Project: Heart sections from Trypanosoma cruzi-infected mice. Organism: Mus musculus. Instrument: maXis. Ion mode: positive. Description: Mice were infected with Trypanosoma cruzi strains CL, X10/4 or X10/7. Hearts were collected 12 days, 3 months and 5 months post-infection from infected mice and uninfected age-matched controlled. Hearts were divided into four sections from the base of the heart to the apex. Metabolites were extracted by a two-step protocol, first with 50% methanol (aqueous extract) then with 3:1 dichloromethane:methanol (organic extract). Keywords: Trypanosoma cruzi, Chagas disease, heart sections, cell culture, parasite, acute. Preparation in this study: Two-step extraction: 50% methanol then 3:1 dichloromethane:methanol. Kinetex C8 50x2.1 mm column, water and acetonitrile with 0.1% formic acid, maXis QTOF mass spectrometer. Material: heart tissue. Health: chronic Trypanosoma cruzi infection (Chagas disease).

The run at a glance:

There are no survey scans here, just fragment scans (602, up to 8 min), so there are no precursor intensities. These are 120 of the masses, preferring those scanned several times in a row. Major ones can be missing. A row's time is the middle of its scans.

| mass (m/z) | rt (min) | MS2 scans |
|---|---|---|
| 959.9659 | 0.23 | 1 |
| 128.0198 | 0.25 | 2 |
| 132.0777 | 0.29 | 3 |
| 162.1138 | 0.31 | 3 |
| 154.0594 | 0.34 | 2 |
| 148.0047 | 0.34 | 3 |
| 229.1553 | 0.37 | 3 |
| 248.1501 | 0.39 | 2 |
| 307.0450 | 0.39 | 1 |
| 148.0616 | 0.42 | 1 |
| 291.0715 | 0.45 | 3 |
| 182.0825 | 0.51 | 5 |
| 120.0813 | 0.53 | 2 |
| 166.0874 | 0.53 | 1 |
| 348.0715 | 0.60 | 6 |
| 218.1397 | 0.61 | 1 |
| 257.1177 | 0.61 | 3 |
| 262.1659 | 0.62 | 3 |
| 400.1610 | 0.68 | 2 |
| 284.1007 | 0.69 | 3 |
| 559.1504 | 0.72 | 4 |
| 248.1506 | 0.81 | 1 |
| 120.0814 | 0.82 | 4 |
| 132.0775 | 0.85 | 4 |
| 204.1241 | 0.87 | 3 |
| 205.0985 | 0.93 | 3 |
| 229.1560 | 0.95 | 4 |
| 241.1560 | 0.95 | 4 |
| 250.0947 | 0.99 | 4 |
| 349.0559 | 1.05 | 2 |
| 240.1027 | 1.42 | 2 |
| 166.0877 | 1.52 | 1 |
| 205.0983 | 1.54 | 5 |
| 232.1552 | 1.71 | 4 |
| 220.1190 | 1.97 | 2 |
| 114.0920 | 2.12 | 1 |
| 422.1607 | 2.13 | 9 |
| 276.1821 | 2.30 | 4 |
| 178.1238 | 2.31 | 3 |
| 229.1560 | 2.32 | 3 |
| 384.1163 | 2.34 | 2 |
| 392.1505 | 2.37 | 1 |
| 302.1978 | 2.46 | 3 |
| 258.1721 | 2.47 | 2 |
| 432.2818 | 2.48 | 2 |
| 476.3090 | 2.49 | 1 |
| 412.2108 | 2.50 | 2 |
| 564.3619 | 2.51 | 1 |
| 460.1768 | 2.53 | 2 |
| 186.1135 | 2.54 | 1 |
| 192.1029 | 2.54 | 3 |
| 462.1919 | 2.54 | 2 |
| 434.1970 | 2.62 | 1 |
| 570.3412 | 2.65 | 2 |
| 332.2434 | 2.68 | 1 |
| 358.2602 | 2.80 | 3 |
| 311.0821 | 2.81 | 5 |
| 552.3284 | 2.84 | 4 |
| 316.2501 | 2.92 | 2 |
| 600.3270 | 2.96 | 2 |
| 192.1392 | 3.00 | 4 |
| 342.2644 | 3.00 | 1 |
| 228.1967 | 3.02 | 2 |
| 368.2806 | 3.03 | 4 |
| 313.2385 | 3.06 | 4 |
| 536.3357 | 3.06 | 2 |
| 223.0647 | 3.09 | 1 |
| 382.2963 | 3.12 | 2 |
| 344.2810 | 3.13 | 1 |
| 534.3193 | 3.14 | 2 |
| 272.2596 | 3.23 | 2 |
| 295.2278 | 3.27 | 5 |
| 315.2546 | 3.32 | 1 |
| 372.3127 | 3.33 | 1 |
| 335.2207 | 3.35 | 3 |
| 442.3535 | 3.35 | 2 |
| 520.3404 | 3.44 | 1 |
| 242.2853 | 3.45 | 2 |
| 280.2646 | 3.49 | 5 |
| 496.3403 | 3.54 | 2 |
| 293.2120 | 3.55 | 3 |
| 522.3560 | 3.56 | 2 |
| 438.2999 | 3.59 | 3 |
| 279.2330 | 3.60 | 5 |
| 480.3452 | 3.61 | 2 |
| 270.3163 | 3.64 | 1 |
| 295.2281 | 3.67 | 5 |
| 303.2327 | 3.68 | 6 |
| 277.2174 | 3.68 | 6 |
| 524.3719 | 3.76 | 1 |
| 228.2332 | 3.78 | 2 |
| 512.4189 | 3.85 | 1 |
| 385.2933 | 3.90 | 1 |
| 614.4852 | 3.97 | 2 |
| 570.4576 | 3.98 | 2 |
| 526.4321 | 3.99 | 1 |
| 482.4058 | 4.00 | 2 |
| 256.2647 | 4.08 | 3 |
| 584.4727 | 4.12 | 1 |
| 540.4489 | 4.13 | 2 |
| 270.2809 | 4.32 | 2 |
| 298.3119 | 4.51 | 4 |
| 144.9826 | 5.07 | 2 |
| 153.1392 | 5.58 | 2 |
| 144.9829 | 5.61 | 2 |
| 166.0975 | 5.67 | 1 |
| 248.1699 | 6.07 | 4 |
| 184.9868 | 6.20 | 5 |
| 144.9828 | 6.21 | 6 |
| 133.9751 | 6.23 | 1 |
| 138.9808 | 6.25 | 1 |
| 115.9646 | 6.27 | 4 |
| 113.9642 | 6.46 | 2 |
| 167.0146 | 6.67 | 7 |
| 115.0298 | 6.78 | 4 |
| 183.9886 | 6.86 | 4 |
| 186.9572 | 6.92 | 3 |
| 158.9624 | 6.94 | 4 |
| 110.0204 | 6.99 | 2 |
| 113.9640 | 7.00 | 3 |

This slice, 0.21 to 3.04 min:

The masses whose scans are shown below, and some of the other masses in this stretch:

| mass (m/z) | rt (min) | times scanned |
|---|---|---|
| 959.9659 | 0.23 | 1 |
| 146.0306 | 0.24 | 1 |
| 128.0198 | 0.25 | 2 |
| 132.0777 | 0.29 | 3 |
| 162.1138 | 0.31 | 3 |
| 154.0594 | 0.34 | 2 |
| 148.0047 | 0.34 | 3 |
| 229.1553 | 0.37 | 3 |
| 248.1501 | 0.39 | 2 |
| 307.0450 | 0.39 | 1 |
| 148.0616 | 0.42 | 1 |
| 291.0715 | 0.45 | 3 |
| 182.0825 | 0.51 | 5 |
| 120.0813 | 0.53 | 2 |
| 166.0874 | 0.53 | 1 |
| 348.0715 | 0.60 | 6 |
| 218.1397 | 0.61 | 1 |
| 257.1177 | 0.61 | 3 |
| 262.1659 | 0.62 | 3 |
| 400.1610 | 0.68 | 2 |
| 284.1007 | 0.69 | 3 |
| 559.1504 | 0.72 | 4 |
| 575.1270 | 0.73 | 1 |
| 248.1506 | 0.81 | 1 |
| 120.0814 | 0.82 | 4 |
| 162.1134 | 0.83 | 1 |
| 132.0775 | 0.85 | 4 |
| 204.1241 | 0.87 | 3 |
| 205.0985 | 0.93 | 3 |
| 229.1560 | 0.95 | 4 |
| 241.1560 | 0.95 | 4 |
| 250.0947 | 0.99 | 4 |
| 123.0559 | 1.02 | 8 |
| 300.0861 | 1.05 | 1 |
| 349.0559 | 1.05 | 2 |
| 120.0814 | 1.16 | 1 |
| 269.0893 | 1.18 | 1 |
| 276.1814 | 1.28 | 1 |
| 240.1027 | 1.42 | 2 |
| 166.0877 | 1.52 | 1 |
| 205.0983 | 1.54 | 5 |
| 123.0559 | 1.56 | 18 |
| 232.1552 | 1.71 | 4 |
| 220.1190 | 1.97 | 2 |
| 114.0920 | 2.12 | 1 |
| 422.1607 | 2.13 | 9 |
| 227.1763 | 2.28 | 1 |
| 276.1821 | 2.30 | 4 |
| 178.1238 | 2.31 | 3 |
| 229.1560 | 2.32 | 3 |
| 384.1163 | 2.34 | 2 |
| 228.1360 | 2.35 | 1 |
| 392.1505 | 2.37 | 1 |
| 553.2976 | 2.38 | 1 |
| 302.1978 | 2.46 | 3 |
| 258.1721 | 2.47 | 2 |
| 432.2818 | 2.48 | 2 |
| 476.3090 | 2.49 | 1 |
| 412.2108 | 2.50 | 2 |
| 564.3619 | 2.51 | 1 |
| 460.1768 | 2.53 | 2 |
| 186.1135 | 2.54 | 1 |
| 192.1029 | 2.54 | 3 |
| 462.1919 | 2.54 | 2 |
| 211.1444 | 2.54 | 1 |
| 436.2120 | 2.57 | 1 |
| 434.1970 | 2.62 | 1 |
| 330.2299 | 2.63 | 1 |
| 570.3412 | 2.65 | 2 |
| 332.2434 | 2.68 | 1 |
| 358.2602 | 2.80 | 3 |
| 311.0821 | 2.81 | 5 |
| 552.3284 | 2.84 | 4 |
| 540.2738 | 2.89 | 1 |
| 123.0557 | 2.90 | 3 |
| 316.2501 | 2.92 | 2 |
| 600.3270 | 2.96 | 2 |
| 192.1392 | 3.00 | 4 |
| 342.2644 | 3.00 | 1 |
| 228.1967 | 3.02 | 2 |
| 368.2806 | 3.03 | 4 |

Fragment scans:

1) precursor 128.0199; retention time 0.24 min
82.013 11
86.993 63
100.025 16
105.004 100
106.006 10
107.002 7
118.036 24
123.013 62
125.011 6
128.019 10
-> Reads as magnesium adduct ion (MgC3H6NO3+). (p = 0.66)

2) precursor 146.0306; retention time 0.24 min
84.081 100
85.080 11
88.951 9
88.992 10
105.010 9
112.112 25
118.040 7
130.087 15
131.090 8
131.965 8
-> No confident formula. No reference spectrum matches.

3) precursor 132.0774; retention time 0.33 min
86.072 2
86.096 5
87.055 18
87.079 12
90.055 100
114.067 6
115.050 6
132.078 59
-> [M+H]+ of C4H9N3O2, probably Creatine, CN(CC(=O)O)C(=N)N. (p = 0.86). Class: Carboxylic acids and derivatives.
Assigned peaks:
- 132.078 C4H10N3O2+ (precursor)
- 115.050 C4H7N2O2+ loss of NH3
- 114.067 C4H8N3O+ loss of H2O
- 90.055 C3H8NO2+ loss of CH2N2
- 87.055 C3H7N2O+ loss of CH3NO
Ranked candidates for C4H9N3O2 [M+H]+:
- Creatine, CN(CC(=O)O)C(=N)N (86%)
- none of these (14%)

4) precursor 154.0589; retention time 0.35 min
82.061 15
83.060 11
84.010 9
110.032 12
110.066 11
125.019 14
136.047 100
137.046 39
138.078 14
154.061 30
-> Elutes with scan 3, and together they fit one molecule, C4H9N3O2, as [M+H]+ there and [M+Na]+ here. So this ion is probably C4H9N3NaO2+.
Assigned peaks:
- 154.061 C4H9N3NaO2+ (precursor)
- 136.047 C4H7N3NaO+ loss of H2O
- 84.010 C3H2NO2+
- 83.060 C4H7N2+ loss of H2NNaO2
- 82.061 C3H9NNa+ loss of CN2O2
Ranked candidates for C4H9N3O2 [M+Na]+:
- Creatine, CN(CC(=O)O)C(=N)N (18%)
- 2-carbamimidamidopropanoic acid, CC(NC(=N)N)C(=O)O (4%)
- none of these (78%)

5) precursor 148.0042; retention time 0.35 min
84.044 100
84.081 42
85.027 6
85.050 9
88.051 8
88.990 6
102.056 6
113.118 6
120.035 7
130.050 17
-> Ion formula probably C2H7NNaO3S+. This ion alone may not settle the call. Some main peaks are unassigned, so the spectrum may be mixed.

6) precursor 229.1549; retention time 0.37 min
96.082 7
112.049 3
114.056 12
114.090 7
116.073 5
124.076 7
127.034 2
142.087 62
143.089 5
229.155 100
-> Tentatively Tmap, CC(C(=O)N1CCCC1C(=O)[O-])[N+](C)(C)C (C11H21N2O3, [M]+). (p = 0.67).
Assigned peaks:
- 229.155 C11H21N2O3+ (precursor)
- 142.087 C7H12NO2+ loss of C4H9NO
- 124.076 C7H10NO+ loss of C4H11NO2
- 114.056 C5H8NO2+ loss of C6H13NO
- 96.082 C6H10N+ loss of C5H11NO3
Ranked candidates:
- Tmap, CC(C(=O)N1CCCC1C(=O)[O-])[N+](C)(C)C as [M]+ (67%)
- C[N+](C)(C)CCC(=O)N1CCCC1C(=O)O as [M]+ (in silico) (3%)
- none of these (30%)

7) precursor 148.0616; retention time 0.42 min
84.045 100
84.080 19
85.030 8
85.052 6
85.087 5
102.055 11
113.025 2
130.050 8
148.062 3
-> Tentatively glutamic acid, NC(CCC(=O)O)C(=O)O (C5H9NO4, [M+H]+). A better scan would help confirm this. (p = 0.57).
Assigned peaks:
- 148.062 C5H10NO4+ (precursor)
- 130.050 C5H8NO3+ loss of H2O
- 102.055 C4H8NO2+ loss of CH2O2
- 85.030 C4H5O2+ loss of CH5NO2
- 84.045 C4H6NO+ loss of CH2O2 + H2O
Ranked candidates for C5H9NO4 [M+H]+:
- glutamic acid, NC(CCC(=O)O)C(=O)O (57%)
- 4-amino-4-(dioxiran-3-yl)butanoic acid, NC(CCC(=O)O)C1OO1 (3%)
- none of these (40%)

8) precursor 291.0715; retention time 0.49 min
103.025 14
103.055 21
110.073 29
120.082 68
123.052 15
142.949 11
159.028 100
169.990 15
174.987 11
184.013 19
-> Tentatively Inosine, O=c1nc[nH]c2c1ncn2C1OC(CO)C(O)C1O (C10H12N4O5, [M+Na]+). A better scan would help confirm this. (p = 0.65).
Assigned peaks:
- 174.987 C4N4NaO3+ loss of C6H12O2
- 159.028 C5H4N4NaO+ loss of C5H8O4
- 120.082 C8H10N+ loss of C2H2N3NaO5
- 103.055 C8H7+ loss of C2H5N4NaO5
Ranked candidates for C10H12N4O5 [M+Na]+:
- Inosine, O=c1nc[nH]c2c1ncn2C1OC(CO)C(O)C1O (65%)
- Allopurinol riboside, OCC1OC(n2ncc3c(O)ncnc32)C(O)C1O (3%)
- none of these (32%)

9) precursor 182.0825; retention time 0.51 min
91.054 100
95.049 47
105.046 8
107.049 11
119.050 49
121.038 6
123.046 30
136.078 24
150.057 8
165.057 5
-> Tentatively Tyrosine, NC(Cc1ccc(O)cc1)C(=O)O (C9H11NO3, [M+H]+). (p = 0.60). Class: Carboxylic acids and derivatives.
Assigned peaks:
- 136.078 C8H10NO+ loss of CH2O2
- 119.050 C8H7O+ loss of CH5NO2
- 107.049 C7H7O+ loss of C2H5NO2
- 95.049 C6H7O+ loss of C3H5NO2
- 91.054 C7H7+ loss of C2H5NO3
Ranked candidates for C9H11NO3 [M+H]+:
- Tyrosine, NC(Cc1ccc(O)cc1)C(=O)O (60%)
- none of these (40%)

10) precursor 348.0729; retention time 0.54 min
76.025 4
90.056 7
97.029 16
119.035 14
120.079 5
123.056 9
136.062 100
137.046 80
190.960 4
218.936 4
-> Tentatively adenosine 5'-monophosphate, Nc1ncnc2c1ncn2C1OC(COP(=O)(O)O)C(O)C1O (C10H14N5O7P, [M+H]+). (p = 0.51). Class: Purine nucleotides.
Assigned peaks:
- 120.079 C8H10N+
- 97.029 C5H5O2+
- 90.056 C3H8NO2+
Ranked candidates for C10H14N5O7P [M+H]+:
- adenosine 5'-monophosphate, Nc1ncnc2c1ncn2C1OC(COP(=O)(O)O)C(O)C1O (51%)
- 3'-AMP, Nc1ncnc2c1ncn2C1OC(CO)C(OP(=O)(O)O)C1O (6%)
- 2'-Adenylic acid, Nc1ncnc2c1ncn2C1OC(CO)C(O)C1OP(=O)(O)O (5%)
- none of these (38%)

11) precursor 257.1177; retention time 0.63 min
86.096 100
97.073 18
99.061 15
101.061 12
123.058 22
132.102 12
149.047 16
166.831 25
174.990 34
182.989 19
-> By mass alone: 101.061 C5H9O2+, 86.096 C5H12N+. No confident formula. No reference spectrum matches.

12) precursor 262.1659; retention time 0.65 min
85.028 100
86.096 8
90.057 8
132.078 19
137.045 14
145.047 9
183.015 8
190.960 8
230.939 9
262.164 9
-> Ion formula probably C12H24NO5+. A better scan would help confirm this. (p = 0.89).
Assigned peaks:
- 262.164 C12H24NO5+ (precursor)
- 137.045 C4H9O5+ loss of C8H15N
- 90.057 C3H8NO2+ loss of C9H16O3
- 86.096 C5H12N+ loss of C7H12O5
- 85.028 C4H5O2+ loss of C8H19NO3

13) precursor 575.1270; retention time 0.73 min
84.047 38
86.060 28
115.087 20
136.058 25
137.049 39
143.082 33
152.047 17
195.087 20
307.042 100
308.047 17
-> By mass alone: 115.087 C5H11N2O+, 86.060 C4H8NO+. No confident formula. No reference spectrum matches.

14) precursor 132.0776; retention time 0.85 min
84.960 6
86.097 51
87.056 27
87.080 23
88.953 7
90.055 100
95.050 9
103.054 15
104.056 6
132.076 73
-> [M+H]+ of C4H9N3O2, probably Creatine, CN(CC(=O)O)C(=N)N. (p = 0.84). Class: Carboxylic acids and derivatives.
Assigned peaks:
- 132.076 C4H10N3O2+ (precursor)
- 90.055 C3H8NO2+ loss of CH2N2
- 87.056 C3H7N2O+ loss of CH3NO
Ranked candidates for C4H9N3O2 [M+H]+:
- Creatine, CN(CC(=O)O)C(=N)N (84%)
- 2-carbamimidamidopropanoic acid, CC(NC(=N)N)C(=O)O (3%)
- none of these (13%)

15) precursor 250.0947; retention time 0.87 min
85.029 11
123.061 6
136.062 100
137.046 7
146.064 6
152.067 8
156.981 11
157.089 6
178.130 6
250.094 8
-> Likely formula C10H11N5O3 ([M+H]+, ion C10H12N5O3+). (p = 0.81).
Assigned peaks:
- 250.094 C10H12N5O3+ (precursor)
- 137.046 C5H5N4O+ loss of C5H7NO2
- 136.062 C5H6N5+ loss of C5H6O3
- 85.029 C4H5O2+ loss of C6H7N5O

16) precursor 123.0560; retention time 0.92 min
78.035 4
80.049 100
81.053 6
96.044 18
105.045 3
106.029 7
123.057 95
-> [M+H]+ of C6H6N2O, probably Nicotinamide, NC(=O)c1cccnc1. (p = 0.90). Class: Pyridines and derivatives.
Assigned peaks:
- 123.057 C6H7N2O+ (precursor)
- 106.029 C6H4NO+ loss of NH3
- 96.044 C5H6NO+ loss of HCN
- 80.049 C5H6N+ loss of HNCO
Ranked candidates for C6H6N2O [M+H]+:
- Nicotinamide, NC(=O)c1cccnc1 (90%)
- none of these (10%)

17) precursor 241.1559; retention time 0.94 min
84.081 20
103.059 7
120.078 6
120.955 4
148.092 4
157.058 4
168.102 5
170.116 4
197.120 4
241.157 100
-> Likely formula C12H20N2O3 ([M+H]+, ion C12H21N2O3+). A better scan would help confirm this. (p = 0.74).
Assigned peaks:
- 241.157 C12H21N2O3+ (precursor)
- 168.102 C9H14NO2+ loss of C3H7NO
- 84.081 C5H10N+ loss of C7H11NO3

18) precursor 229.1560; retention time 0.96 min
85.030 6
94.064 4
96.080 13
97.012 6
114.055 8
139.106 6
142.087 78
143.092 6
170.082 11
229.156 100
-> Tentatively Tmap, CC(C(=O)N1CCCC1C(=O)[O-])[N+](C)(C)C (C11H21N2O3, [M]+). (p = 0.64).
Assigned peaks:
- 229.156 C11H21N2O3+ (precursor)
- 170.082 C8H12NO3+ loss of C3H9N
- 142.087 C7H12NO2+ loss of C4H9NO
- 114.055 C5H8NO2+ loss of C6H13NO
- 96.080 C6H10N+ loss of C5H11NO3
- 94.064 C6H8N+ loss of C5H13NO3
- 85.030 C4H5O2+ loss of C7H16N2O
Ranked candidates:
- Tmap, CC(C(=O)N1CCCC1C(=O)[O-])[N+](C)(C)C as [M]+ (64%)
- C[N+](C)(C)CCC(=O)N1CCCC1C(=O)O as [M]+ (in silico) (3%)
- none of these (33%)

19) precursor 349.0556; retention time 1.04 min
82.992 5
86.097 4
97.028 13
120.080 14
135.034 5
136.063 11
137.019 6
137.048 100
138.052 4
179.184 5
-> Tentatively Inosine-5'-monophosphate, O=c1nc[nH]c2c1ncn2C1OC(COP(=O)(O)O)C(O)C1O (C10H13N4O8P, [M+H]+). (p = 0.64). Class: Purine nucleotides.
Assigned peaks:
- 137.019 C2H5N2O5+
- 120.080 C8H10N+
- 97.028 C5H5O2+
Ranked candidates for C10H13N4O8P [M+H]+:
- Inosine-5'-monophosphate, O=c1nc[nH]c2c1ncn2C1OC(COP(=O)(O)O)C(O)C1O (64%)
- none of these (36%)

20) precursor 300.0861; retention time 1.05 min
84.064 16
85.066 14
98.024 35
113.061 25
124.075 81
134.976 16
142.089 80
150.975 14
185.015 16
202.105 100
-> Likely formula C9H18NO8P ([M+H]+, ion C9H19NO8P+). (p = 0.92). Class: Carboxylic acids and derivatives.
Assigned peaks:
- 124.075 C7H10NO+
- 113.061 C6H9O2+ loss of C3H10NO6P
- 98.024 C4H4NO2+
- 85.066 C5H9O+
Ranked candidates for C9H18NO8P [M+H]+:
- Phosphopantothenic acid, CC(C)(COP(=O)(O)O)C(O)C(=O)NCCC(=O)O (46%)
- none of these (54%)

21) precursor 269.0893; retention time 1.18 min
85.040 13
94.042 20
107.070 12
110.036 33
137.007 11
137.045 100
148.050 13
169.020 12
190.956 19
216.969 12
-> Likely formula C10H12N4O5 ([M+H]+, ion C10H13N4O5+). (p = 0.90). Class: Purine nucleosides.
Assigned peaks:
- 148.050 C7H6N3O+ loss of C3H7NO4
- 110.036 C4H4N3O+ loss of C6H9NO4
- 85.040 C3H5N2O+ loss of C7H8N2O4
Ranked candidates for C10H12N4O5 [M+H]+:
- Inosine, O=c1nc[nH]c2c1ncn2C1OC(CO)C(O)C1O (26%)
- Allopurinol riboside, OCC1OC(n2ncc3c(O)ncnc32)C(O)C1O (6%)
- none of these (68%)

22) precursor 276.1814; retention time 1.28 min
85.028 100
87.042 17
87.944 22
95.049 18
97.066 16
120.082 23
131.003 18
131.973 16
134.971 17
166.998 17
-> Ion formula probably C13H26NO5+. Some main peaks are unassigned, so the spectrum may be mixed.

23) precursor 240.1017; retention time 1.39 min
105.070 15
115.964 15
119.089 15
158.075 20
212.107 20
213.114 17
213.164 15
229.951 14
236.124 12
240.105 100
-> Ion formula probably C15H14NO2+. A better scan would help confirm this.

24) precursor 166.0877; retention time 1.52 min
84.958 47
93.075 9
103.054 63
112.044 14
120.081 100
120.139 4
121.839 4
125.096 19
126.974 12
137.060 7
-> [M+H]+ of C9H11NO2, probably Phenylalanine, NC(Cc1ccccc1)C(=O)O. A better scan would help confirm this. (p = 0.74).
Assigned peaks:
- 137.060 C8H9O2+ loss of CH3N
- 120.081 C8H10N+ phenylalanine immonium
- 103.054 C8H7+ loss of CH5NO2
Ranked candidates for C9H11NO2 [M+H]+:
- Phenylalanine, NC(Cc1ccccc1)C(=O)O (74%)
- none of these (26%)

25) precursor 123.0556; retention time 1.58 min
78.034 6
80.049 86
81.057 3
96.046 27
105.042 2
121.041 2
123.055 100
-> [M+H]+ of C6H6N2O, probably Nicotinamide, NC(=O)c1cccnc1. (p = 0.90). Class: Pyridines and derivatives.
Assigned peaks:
- 123.055 C6H7N2O+ (precursor)
- 96.046 C5H6NO+ loss of HCN
- 80.049 C5H6N+ loss of HNCO
- 78.034 C5H4N+ loss of CH3NO
Ranked candidates for C6H6N2O [M+H]+:
- Nicotinamide, NC(=O)c1cccnc1 (90%)
- none of these (10%)

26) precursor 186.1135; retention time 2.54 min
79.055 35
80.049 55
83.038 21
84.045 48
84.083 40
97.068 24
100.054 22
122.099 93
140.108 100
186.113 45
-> Likely formula C9H15NO3 ([M+H]+, ion C9H16NO3+). (p = 0.78).
Assigned peaks:
- 186.113 C9H16NO3+ (precursor)
- 140.108 C8H14NO+ loss of CH2O2
- 84.045 C4H6NO+ loss of C5H10O2
- 80.049 C5H6N+ loss of C4H10O3
- 79.055 C6H7+ loss of C3H9NO3
Ranked candidates for C9H15NO3 [M+H]+:
- tetrahydrotyrosine, NC(CC1C=CC(O)CC1)C(=O)O (8%)
- O=C(O)C1CC2C(O)CCCC2N1 (4%)
- none of these (88%)

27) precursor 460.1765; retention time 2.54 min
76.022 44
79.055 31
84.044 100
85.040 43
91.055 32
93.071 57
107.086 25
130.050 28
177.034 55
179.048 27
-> Ion formula probably C19H30N3O8S+. (p = 0.61).
Assigned peaks:
- 130.050 C5H8NO3+
- 107.086 C8H11+
- 93.071 C7H9+
- 91.055 C7H7+
- 85.040 C3H5N2O+
- 84.044 C4H6NO+
- 79.055 C6H7+
- 76.022 C2H6NS+
Ranked candidates for C19H29N3O8S [M+H]+:
- CCC=CC=CC(CC(=O)O)SCC(NC(=O)CCC(N)C(=O)O)C(=O)NCC(=O)O (in silico) (10%)
- none of these (90%)

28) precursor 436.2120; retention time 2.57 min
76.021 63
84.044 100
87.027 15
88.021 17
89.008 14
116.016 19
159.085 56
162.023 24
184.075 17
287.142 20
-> Likely formula C18H33N3O7S ([M+H]+, ion C18H34N3O7S+). (p = 0.86).
Assigned peaks:
- 162.023 C5H8NO3S+
- 159.085 C8H15OS+
- 116.016 C4H6NOS+
- 88.021 C3H6NS+
- 87.027 C4H7S+
- 84.044 C4H6NO+
- 76.021 C2H6NS+
Ranked candidates for C18H33N3O7S [M+H]+:
- NC(CCC(=O)NC(CSCCCCCCCCO)C(=O)NCC(=O)O)C(=O)O (in silico) (6%)
- CCCCCC(CCO)SCC(NC(=O)CCC(N)C(=O)O)C(=O)NCC(=O)O (in silico) (5%)
- Glutamyl-S-(C8H17O)-cysteinylglycine, CCCCCCCC(O)SCC(NC(=O)CCC(N)C(=O)O)C(=O)NCC(=O)O (3%)
- none of these (86%)

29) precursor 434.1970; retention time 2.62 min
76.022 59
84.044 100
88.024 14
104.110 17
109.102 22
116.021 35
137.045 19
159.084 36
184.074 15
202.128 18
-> Likely formula C18H31N3O7S ([M+H]+, ion C18H32N3O7S+). A better scan would help confirm this. (p = 0.88).
Assigned peaks:
- 202.128 C10H20NOS+
- 159.084 C8H15OS+
- 137.045 C4H9O5+
- 109.102 C8H13+
- 84.044 C4H6NO+
- 76.022 C2H6NS+
Ranked candidates for C18H31N3O7S [M+H]+:
- CCCCCC(=O)CCSCC(NC(=O)CCC(N)C(=O)O)C(=O)NCC(=O)O (in silico) (12%)
- CCCCCC(CC=O)SCC(NC(=O)CCC(N)C(=O)O)C(=O)NCC(=O)O (9%)
- none of these (79%)

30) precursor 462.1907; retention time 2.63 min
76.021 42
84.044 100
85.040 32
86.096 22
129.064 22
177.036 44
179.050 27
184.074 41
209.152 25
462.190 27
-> By mass alone: 86.096 C5H12N+, 85.040 C3H5N2O+. No confident formula. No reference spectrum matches.

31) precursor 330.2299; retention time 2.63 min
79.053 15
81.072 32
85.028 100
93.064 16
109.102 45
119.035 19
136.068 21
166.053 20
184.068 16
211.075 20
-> acylcarnitine; CAR 10:1;O; C17H31NO5; [M+H]+.
Assigned peaks:
- 119.035 C4H7O4+
- 109.102 C8H13+
- 85.028 C4H5O2+
- 81.072 C6H9+
- 79.053 C6H7+

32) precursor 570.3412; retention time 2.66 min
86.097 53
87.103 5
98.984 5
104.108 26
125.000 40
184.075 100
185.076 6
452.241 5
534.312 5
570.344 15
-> By mass alone: 104.108 C5H14NO+, 86.097 C5H12N+. No confident formula. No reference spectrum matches.

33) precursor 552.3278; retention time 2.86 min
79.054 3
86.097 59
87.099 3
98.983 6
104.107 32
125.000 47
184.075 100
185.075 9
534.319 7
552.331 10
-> A weak lead: PC 18:1;O, C26H50NO9P, [M+H]+. (p = 0.75).
Assigned peaks:
- 552.331 C26H51NO9P+ (precursor)
- 534.319 C26H49NO8P+ loss of H2O
- 125.000 C2H6O4P+
- 104.107 C5H14NO+
- 98.983 H4O4P+
- 86.097 C5H12N+

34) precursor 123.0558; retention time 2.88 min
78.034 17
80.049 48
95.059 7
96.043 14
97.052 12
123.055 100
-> Tentatively Nicotinamide, NC(=O)c1cccnc1 or a related isomer (C6H6N2O, [M+H]+). (p = 0.52). Class: Pyridines and derivatives.
Assigned peaks:
- 123.055 C6H7N2O+ (precursor)
- 96.043 C5H6NO+ loss of HCN
- 95.059 C5H7N2+ loss of CO
- 80.049 C5H6N+ loss of HNCO
- 78.034 C5H4N+ loss of CH3NO
Ranked candidates for C6H6N2O [M+H]+:
- Nicotinamide, NC(=O)c1cccnc1 (48%)
- Isonicotinamide, NC(=O)c1ccncc1 (10%)
- none of these (42%)

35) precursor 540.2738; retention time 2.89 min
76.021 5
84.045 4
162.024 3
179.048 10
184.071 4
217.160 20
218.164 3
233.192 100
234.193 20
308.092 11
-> Ion formula probably C26H42N3O7S+. (p = 0.78). Class: Carboxylic acids and derivatives.
Assigned peaks:
- 184.071 C7H10N3O3+
- 76.021 C2H6NS+

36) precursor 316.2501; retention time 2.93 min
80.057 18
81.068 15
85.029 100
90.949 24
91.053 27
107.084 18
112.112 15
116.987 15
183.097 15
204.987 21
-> Ion formula probably C17H34NO4+. Some main peaks are unassigned, so the spectrum may be mixed.

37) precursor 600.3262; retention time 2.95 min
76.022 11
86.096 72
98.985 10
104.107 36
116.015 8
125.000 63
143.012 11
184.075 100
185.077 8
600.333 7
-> Composition C30H51NO9P+; not identified further. A better scan would help confirm this. (p = 0.92).
Assigned peaks:
- 600.333 C30H51NO9P+ (precursor)
- 125.000 C2H6O4P+
- 104.107 C5H14NO+
- 98.985 H4O4P+
- 86.096 C5H12N+

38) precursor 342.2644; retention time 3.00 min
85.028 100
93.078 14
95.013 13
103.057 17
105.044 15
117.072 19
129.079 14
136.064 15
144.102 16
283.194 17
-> CAR 12:1, C19H35NO4, [M+H]+; acylcarnitine by its class-specific fragments.
Assigned peaks:
- 283.194 C16H27O4+ loss of C3H9N
- 144.102 C7H14NO2+ loss of C12H22O2
- 95.013 C5H3O2+
- 85.028 C4H5O2+

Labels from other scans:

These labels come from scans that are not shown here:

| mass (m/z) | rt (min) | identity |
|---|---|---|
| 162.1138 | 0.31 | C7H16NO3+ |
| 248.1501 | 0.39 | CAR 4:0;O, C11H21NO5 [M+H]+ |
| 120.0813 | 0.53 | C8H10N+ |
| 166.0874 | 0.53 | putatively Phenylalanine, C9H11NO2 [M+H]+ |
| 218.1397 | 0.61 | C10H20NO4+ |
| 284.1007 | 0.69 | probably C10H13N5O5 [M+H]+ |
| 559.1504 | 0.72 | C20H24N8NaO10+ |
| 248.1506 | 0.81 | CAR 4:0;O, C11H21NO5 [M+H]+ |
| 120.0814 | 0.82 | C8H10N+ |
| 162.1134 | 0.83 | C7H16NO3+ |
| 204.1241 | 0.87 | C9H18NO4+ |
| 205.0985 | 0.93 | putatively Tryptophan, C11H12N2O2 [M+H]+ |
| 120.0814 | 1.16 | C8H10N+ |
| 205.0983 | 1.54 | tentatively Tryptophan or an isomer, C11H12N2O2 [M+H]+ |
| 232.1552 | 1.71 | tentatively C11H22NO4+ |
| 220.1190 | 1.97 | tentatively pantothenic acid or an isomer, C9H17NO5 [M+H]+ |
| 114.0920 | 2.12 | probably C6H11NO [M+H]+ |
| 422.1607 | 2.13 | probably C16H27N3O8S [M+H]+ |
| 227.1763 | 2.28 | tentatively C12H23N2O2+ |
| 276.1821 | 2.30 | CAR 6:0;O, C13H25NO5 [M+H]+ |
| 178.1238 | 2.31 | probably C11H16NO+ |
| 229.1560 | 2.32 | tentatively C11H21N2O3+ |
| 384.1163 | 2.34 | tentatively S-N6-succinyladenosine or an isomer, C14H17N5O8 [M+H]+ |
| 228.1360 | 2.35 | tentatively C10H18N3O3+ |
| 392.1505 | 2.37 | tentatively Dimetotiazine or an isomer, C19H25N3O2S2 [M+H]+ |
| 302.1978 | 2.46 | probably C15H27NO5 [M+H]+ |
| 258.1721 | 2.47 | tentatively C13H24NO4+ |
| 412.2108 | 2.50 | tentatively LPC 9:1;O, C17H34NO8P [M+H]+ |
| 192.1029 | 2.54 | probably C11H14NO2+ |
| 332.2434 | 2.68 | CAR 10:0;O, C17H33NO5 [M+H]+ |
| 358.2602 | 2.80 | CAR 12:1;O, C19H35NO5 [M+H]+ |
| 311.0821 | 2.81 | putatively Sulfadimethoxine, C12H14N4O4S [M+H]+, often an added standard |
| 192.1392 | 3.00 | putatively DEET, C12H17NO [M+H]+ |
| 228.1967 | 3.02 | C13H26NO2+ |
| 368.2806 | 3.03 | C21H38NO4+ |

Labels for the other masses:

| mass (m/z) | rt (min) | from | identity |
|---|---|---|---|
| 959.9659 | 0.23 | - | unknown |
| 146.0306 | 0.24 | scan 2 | unknown |
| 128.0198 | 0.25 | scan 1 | probably a magnesium adduct ion |
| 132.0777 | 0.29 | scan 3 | likely Creatine, C4H9N3O2 [M+H]+ |
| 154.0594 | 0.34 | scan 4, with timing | probably [M+Na]+ of the molecule that gives 132.0777 (likely Creatine) |
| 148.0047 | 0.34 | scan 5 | tentatively C2H7NNaO3S+ (the spectrum may be mixed) |
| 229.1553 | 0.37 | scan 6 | tentatively Tmap, C11H21N2O3 [M]+ |
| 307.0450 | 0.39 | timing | probably [M+K]+ of the molecule that gives 291.0715 (tentatively Inosine) |
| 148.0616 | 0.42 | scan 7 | tentatively glutamic acid, C5H9NO4 [M+H]+ |
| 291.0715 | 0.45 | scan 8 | tentatively Inosine, C10H12N4O5 [M+Na]+ |
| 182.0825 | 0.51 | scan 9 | tentatively Tyrosine, C9H11NO3 [M+H]+ |
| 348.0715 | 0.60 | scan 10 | tentatively adenosine 5'-monophosphate, C10H14N5O7P [M+H]+ |
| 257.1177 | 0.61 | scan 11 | unknown |
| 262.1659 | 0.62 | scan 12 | tentatively C12H24NO5+ |
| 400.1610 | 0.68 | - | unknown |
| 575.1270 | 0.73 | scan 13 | unknown |
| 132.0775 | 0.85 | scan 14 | likely Creatine, C4H9N3O2 [M+H]+ |
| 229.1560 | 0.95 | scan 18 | tentatively Tmap, C11H21N2O3 [M]+ |
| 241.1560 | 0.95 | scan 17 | probably C12H20N2O3 [M+H]+ |
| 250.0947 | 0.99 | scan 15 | probably C10H11N5O3 [M+H]+ |
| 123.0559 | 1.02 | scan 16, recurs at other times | likely Nicotinamide, C6H6N2O [M+H]+ (perhaps background, or a peak's tail) |
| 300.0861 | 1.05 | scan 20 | probably C9H18NO8P [M+H]+ |
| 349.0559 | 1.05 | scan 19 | tentatively Inosine-5'-monophosphate, C10H13N4O8P [M+H]+ |
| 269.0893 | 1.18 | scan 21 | probably C10H12N4O5 [M+H]+ |
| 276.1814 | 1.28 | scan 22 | tentatively C13H26NO5+ (the spectrum may be mixed) |
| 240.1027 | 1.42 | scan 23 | tentatively C15H14NO2+ |
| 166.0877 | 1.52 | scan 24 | likely Phenylalanine, C9H11NO2 [M+H]+ |
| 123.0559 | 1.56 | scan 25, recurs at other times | likely Nicotinamide, C6H6N2O [M+H]+ (perhaps background, or a peak's tail) |
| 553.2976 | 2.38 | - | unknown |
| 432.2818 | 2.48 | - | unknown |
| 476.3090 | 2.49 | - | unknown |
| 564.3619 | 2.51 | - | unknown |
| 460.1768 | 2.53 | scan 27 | tentatively C19H30N3O8S+ |
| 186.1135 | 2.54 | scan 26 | probably C9H15NO3 [M+H]+ |
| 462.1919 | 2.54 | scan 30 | unknown |
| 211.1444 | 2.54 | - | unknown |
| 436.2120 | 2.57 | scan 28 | probably C18H33N3O7S [M+H]+ |
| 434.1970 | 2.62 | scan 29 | probably C18H31N3O7S [M+H]+ |
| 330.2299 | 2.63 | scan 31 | CAR 10:1;O, C17H31NO5 [M+H]+ |
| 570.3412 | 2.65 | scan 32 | unknown |
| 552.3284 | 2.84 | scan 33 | tentatively PC 18:1;O, C26H50NO9P [M+H]+ |
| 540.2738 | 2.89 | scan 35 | tentatively C26H42N3O7S+ |
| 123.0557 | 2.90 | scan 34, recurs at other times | tentatively Nicotinamide or an isomer, C6H6N2O [M+H]+ (perhaps background, or a peak's tail) |
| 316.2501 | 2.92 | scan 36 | tentatively C17H34NO4+ (the spectrum may be mixed) |
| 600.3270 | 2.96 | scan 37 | probably C30H51NO9P+ |
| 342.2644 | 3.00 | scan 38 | CAR 12:1, C19H35NO4 [M+H]+ |

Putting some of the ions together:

- At 0.29 min, 2 masses probably come from one molecule, likely Creatine (C4H9N3O2): 132.0777 [M+H]+ and 154.0594 [M+Na]+.
- At 0.45 min, 2 masses probably come from one molecule, tentatively Inosine (C10H12N4O5): 291.0715 [M+Na]+ and 307.0450 [M+K]+.